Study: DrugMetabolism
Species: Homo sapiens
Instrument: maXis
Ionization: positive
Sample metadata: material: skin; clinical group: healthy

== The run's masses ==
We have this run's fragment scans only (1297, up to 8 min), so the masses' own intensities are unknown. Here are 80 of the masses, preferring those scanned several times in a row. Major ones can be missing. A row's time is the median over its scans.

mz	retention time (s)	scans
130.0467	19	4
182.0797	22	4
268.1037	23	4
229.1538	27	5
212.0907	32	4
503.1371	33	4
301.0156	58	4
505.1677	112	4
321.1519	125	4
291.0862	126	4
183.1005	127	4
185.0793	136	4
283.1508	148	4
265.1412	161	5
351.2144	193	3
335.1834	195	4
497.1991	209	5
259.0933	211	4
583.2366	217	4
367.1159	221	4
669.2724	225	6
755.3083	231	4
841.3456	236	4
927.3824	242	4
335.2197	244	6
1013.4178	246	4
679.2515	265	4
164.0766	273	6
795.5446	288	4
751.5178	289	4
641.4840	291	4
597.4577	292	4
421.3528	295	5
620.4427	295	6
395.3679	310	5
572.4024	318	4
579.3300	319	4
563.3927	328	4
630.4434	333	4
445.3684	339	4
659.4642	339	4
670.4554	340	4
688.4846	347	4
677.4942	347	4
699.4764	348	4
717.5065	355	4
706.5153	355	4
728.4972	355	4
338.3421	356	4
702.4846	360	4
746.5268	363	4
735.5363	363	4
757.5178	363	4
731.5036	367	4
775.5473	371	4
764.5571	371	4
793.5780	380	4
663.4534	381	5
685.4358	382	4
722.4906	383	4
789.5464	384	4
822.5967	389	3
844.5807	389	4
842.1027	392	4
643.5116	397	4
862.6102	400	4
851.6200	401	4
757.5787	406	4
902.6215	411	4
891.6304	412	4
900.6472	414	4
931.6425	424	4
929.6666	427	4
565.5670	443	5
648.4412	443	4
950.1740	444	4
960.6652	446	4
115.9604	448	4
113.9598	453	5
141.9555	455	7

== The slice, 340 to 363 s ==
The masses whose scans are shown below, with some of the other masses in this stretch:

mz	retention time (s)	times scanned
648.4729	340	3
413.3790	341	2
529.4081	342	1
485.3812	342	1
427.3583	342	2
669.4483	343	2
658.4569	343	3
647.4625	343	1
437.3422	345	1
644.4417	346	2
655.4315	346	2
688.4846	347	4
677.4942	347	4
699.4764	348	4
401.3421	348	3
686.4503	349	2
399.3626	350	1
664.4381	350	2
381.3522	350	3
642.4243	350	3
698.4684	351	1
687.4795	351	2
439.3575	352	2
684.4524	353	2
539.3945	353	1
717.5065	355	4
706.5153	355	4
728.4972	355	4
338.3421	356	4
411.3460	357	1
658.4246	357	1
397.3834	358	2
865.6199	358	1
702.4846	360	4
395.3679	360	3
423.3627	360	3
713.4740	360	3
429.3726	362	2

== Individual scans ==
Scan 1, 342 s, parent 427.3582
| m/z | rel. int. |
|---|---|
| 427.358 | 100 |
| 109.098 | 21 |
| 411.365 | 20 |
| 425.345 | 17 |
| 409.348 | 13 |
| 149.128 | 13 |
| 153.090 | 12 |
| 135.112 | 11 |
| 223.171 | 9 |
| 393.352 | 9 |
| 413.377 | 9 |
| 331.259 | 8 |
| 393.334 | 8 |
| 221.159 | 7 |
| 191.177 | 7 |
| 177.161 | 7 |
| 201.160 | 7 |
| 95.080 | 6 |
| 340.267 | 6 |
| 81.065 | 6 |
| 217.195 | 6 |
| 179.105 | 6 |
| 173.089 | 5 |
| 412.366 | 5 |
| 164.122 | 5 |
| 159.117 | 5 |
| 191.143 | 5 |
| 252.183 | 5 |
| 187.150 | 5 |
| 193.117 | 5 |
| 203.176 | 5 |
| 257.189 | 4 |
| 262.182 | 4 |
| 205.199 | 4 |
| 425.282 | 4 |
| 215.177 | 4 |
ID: Ion formula probably C29H47O2+.

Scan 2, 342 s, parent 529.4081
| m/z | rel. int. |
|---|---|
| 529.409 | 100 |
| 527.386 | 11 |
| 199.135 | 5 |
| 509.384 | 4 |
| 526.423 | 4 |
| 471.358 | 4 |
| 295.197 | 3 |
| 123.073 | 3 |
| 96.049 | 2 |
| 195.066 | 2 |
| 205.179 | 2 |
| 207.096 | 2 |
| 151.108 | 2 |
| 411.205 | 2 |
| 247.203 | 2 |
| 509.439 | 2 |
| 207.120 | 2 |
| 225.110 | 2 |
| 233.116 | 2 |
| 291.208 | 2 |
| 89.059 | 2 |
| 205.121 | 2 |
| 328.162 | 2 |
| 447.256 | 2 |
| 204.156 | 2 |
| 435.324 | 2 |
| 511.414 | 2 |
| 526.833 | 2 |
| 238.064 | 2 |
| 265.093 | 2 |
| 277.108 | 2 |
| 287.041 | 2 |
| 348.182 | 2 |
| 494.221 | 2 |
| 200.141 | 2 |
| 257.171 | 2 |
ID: Composition C28H58NaO7+; not identified further. This ion alone may not settle the call.

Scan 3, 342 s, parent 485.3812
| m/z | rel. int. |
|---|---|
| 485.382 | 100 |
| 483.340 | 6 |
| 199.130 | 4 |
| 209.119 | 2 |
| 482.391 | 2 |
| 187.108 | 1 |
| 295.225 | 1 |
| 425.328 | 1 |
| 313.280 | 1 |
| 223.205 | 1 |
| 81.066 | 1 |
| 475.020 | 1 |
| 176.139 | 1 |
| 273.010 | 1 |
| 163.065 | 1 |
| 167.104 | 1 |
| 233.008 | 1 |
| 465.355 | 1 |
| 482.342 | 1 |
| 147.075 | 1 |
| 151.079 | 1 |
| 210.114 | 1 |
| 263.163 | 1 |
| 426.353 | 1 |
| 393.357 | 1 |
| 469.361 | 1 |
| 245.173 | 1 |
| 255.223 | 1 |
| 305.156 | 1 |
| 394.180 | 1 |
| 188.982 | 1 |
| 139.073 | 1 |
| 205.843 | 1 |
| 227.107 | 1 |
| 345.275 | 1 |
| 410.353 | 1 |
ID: Composition C26H54NaO6+; not identified further. This ion alone may not settle the call.

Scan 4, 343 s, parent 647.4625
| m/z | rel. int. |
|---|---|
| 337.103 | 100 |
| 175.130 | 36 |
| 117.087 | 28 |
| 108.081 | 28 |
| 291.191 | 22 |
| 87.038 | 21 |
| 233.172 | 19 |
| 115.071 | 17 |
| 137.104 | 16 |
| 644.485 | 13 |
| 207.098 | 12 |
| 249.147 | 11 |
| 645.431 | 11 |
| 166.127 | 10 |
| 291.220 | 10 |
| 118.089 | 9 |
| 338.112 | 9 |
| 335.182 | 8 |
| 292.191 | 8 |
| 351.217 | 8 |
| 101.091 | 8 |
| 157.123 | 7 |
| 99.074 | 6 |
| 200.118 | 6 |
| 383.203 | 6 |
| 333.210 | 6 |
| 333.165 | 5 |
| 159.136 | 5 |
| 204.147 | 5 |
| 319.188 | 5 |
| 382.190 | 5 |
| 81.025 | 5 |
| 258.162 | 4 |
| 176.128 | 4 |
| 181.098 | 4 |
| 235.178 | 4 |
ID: Fragments with one fitting formula: 157.123 C9H17O2+, 108.081 C7H10N+.

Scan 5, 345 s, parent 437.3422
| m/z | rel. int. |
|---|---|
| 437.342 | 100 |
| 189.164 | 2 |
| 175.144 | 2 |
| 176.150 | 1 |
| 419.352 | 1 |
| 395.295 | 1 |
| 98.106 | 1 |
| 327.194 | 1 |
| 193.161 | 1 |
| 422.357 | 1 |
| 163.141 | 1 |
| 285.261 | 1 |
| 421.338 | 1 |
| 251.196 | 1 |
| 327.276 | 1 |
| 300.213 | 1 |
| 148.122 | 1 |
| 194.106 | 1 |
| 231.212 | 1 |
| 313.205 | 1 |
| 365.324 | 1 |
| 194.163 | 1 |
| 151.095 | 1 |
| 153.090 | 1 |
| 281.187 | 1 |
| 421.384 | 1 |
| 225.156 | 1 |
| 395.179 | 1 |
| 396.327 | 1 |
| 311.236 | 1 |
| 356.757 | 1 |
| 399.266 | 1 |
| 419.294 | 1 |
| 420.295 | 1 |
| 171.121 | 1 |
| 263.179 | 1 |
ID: Ion formula probably C30H45O2+. A better scan would help confirm this.

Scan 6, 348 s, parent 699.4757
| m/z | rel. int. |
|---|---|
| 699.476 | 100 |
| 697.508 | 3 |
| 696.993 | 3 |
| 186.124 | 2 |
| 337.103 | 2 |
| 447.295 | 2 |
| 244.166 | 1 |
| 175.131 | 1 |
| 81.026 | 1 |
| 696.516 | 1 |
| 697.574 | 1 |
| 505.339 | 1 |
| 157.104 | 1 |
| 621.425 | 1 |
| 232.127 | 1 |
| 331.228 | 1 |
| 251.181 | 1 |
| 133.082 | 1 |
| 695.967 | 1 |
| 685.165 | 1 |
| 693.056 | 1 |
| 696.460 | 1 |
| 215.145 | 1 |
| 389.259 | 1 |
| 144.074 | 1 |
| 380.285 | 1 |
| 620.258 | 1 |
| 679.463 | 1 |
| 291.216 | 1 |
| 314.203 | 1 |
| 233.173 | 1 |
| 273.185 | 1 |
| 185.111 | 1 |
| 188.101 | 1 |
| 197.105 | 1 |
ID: Precursor loses HF to 679.463, C6H6 to 621.425.

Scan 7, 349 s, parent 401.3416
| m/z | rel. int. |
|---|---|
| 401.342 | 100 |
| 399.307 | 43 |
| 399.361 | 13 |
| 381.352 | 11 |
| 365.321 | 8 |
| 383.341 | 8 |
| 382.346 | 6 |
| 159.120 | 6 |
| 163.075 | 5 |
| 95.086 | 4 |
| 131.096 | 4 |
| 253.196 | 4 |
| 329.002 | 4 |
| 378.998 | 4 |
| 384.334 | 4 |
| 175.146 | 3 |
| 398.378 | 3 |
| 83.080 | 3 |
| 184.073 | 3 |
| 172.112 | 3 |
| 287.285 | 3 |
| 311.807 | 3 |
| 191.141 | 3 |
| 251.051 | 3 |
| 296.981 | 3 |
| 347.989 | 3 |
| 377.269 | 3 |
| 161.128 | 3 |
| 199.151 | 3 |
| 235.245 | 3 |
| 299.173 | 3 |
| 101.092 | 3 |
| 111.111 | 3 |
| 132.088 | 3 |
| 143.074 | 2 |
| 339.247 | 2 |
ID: Ion formula probably C27H45O2+. A better scan would help confirm this.

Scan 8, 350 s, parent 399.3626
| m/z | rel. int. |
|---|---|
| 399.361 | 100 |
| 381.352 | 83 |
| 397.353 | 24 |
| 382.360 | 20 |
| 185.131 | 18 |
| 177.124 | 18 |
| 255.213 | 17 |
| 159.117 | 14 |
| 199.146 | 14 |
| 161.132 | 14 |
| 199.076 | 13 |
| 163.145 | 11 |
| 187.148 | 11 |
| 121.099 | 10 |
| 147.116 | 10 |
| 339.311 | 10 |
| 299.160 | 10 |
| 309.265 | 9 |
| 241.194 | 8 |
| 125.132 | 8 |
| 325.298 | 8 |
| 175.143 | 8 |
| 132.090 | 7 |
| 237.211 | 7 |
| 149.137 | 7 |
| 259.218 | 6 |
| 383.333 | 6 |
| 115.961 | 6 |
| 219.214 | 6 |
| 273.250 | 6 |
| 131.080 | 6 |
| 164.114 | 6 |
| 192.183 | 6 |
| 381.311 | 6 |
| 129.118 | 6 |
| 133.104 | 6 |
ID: Composition C28H47O+; not identified further. Likely class: Steroids and steroid derivatives.
Annotated peaks: 399.361 C28H47O+ precursor | 383.333 C27H43O+ | 381.352 C28H45+ | 241.194 C18H25+ | 199.146 C15H19+ | 187.148 C14H19+ | 185.131 C14H17+ | 161.132 C12H17+ | 159.117 C12H15+ | 147.116 C11H15+ | 125.132 C9H17+ | 121.099 C9H13+
Ranked candidates for C28H46O [M+H]+: campesta-7,22E-dien-3beta-ol, CC(C)C(C)C=CC(C)C1CCC2C3=CCC4CC(O)CCC4(C)C3CCC21C 18% | Dihydrotachysterol, CC1CCC(O)CC1=CC=C1CCCC2(C)C1CCC2C(C)C=CC(C)C(C)C 12% | C=CC(C)CCCC(C)C1CCC2C3CC=C4CC(O)CCC4(C)C3CCC12C 10% | Brassicasterol, CC(C)C(C)C=CC(C)C1CCC2C3CC=C4CC(O)CCC4(C)C3CCC12C 5% | other 55%

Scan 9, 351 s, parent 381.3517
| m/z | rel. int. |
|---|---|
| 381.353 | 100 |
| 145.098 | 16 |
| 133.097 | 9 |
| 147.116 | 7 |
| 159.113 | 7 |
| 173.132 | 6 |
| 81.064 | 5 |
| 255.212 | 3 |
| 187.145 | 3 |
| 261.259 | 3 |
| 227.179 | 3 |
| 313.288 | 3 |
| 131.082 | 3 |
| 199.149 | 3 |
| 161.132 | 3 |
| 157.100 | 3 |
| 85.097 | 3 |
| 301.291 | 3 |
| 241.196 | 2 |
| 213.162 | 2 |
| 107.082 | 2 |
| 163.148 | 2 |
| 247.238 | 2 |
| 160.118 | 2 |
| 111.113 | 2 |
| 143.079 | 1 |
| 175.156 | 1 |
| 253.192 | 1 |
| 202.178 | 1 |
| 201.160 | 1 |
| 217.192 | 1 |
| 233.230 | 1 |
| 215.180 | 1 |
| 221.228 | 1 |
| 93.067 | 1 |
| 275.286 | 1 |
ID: Ion formula probably C28H45+.

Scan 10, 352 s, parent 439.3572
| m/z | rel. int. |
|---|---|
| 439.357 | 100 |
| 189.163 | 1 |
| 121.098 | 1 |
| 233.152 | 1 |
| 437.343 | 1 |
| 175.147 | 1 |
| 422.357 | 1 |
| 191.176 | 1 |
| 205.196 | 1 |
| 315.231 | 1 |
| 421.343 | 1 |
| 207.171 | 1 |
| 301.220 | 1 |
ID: Ion formula probably C30H47O2+.
Annotated peaks: 439.357 C30H47O2+ precursor | 421.343 C30H45O+ | 315.231 C21H31O2+ | 233.152 C15H21O2+ | 207.171 C14H23O+ | 205.196 C15H25+ | 189.163 C14H21+ | 175.147 C13H19+

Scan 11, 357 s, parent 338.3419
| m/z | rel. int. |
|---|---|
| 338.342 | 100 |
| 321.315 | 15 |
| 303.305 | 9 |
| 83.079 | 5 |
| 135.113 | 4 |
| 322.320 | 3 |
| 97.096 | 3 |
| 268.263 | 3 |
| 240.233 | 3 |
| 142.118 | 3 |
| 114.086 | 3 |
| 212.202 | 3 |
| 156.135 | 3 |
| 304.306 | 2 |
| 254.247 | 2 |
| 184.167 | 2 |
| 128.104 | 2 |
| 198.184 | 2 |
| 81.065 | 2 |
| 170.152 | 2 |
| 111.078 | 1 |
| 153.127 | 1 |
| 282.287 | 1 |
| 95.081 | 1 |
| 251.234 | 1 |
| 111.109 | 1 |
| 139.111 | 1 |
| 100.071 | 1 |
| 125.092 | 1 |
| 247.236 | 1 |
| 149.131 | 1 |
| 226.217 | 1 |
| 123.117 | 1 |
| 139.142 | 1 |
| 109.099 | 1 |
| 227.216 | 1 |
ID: Likely the lipid FA 22:1 amide (C22H43NO, [M+H]+).
Annotated peaks: 338.342 C22H44NO+ precursor | 321.315 C22H41O+ | 303.305 C22H39+ | 268.263 C17H34NO+ | 254.247 C16H32NO+ | 251.234 C17H31O+ | 240.233 C15H30NO+ | 226.217 C14H28NO+ | 198.184 C12H24NO+ | 170.152 C10H20NO+ | 153.127 C10H17O+ | 149.131 C11H17+ | 139.111 C9H15O+ | 123.117 C9H15+ | 109.099 C8H13+

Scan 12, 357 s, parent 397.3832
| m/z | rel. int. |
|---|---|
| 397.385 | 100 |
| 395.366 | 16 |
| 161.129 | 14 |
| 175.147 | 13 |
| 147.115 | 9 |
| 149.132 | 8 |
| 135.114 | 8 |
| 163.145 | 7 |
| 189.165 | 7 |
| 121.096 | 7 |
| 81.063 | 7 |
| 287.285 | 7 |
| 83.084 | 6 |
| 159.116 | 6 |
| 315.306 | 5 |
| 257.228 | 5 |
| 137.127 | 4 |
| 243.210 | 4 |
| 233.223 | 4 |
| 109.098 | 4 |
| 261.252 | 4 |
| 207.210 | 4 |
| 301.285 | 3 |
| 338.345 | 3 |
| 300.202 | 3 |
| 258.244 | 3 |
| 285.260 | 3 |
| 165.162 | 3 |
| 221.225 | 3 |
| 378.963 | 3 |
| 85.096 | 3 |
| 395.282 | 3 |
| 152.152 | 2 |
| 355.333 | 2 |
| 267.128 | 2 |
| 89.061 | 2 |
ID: Ion formula probably C29H49+.

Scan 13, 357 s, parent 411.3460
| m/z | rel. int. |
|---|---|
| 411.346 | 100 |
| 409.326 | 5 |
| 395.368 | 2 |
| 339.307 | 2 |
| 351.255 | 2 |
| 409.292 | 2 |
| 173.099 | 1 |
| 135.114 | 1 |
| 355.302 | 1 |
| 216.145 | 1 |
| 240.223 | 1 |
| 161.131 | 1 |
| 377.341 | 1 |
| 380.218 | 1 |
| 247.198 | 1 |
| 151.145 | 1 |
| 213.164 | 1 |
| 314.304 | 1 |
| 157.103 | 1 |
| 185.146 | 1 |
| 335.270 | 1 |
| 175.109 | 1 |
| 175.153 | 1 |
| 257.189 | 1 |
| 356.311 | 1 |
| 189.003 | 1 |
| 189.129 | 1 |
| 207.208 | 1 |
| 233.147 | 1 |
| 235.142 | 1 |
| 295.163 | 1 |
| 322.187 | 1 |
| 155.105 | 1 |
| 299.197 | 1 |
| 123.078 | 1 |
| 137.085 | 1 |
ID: Ion formula probably C23H48NaO4+. This ion alone may not settle the call.

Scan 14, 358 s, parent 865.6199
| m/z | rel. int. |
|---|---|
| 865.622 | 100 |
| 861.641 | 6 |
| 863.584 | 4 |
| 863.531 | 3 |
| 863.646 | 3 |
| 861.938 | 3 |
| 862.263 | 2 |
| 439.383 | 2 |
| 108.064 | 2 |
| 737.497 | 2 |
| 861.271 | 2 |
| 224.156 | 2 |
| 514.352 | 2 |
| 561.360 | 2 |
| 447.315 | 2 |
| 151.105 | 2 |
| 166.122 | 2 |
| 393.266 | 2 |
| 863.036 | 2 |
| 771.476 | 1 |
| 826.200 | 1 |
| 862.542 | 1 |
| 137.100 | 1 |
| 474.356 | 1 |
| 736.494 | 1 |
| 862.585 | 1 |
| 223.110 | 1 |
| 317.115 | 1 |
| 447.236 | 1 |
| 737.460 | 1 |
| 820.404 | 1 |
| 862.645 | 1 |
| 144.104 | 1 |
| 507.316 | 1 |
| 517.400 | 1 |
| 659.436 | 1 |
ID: Ion formula probably C44H90NaO14+. This ion alone may not settle the call.

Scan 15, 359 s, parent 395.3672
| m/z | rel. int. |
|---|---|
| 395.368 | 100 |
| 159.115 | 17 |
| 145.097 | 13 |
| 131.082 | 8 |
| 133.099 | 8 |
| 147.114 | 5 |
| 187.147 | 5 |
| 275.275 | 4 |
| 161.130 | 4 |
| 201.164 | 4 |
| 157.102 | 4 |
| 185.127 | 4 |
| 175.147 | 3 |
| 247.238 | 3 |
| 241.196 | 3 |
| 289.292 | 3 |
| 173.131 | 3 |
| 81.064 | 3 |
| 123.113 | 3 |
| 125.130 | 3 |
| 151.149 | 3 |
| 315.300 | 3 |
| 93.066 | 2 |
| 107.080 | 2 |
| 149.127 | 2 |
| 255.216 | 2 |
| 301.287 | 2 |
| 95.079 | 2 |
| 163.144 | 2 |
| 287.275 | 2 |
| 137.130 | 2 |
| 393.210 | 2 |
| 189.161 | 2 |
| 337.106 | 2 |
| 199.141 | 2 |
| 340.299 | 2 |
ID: Ion formula probably C29H47+.

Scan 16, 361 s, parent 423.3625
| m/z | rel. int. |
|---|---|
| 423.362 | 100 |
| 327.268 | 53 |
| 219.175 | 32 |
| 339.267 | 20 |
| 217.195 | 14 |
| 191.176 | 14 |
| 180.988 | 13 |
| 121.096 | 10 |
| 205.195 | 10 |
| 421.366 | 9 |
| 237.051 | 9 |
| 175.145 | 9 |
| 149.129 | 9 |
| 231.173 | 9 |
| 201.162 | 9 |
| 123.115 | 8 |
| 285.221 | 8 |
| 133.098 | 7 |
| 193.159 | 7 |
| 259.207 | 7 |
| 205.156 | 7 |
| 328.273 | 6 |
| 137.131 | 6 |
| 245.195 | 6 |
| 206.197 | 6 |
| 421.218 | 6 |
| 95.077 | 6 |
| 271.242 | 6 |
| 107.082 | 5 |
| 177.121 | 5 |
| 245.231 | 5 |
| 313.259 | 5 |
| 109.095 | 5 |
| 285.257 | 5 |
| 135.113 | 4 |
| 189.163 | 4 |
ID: Ion C30H47O+, likely [M+H]+ of C30H46O; structure open.
Annotated peaks: 423.362 C30H47O+ precursor | 339.267 C24H35O+ | 327.268 C23H35O+ | 285.257 C21H33+ | 285.221 C20H29O+ | 271.242 C20H31+ | 231.173 C16H23O+ | 219.175 C15H23O+ | 217.195 C16H25+ | 205.195 C15H25+ | 205.156 C14H21O+ | 201.162 C15H21+ | 193.159 C13H21O+ | 189.163 C14H21+ | 137.131 C10H17+ | 123.115 C9H15+

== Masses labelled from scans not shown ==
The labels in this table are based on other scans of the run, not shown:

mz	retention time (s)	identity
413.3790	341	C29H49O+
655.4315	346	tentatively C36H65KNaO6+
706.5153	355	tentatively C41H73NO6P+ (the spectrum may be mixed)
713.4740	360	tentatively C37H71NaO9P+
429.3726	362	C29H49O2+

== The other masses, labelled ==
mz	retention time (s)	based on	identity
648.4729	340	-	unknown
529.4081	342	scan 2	probably C28H58NaO7+
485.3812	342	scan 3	probably C26H54NaO6+
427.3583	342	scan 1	tentatively C29H47O2+
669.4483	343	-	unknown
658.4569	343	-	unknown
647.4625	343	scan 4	unknown
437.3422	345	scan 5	tentatively C30H45O2+
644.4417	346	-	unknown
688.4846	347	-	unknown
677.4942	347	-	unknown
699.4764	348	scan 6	unknown
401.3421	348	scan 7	tentatively C27H45O2+
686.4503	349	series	likely a PEG-type polymer or detergent, in a series 44.026 Da apart in neutral mass
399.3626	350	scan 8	C28H47O+
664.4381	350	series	likely a PEG-type polymer or detergent, in a series 44.026 Da apart in neutral mass
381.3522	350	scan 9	tentatively C28H45+
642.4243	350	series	likely a PEG-type polymer or detergent, in a series 44.026 Da apart in neutral mass
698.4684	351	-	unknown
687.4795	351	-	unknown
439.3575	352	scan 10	tentatively C30H47O2+
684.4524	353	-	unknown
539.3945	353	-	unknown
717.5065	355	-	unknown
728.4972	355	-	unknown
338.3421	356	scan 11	likely FA 22:1 amide, C22H43NO [M+H]+, usually a lab contaminant
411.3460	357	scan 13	tentatively C23H48NaO4+
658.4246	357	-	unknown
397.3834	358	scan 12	tentatively C29H49+
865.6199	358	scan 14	tentatively C44H90NaO14+
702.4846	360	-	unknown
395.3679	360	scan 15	tentatively C29H47+
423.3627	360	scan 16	probably C30H46O [M+H]+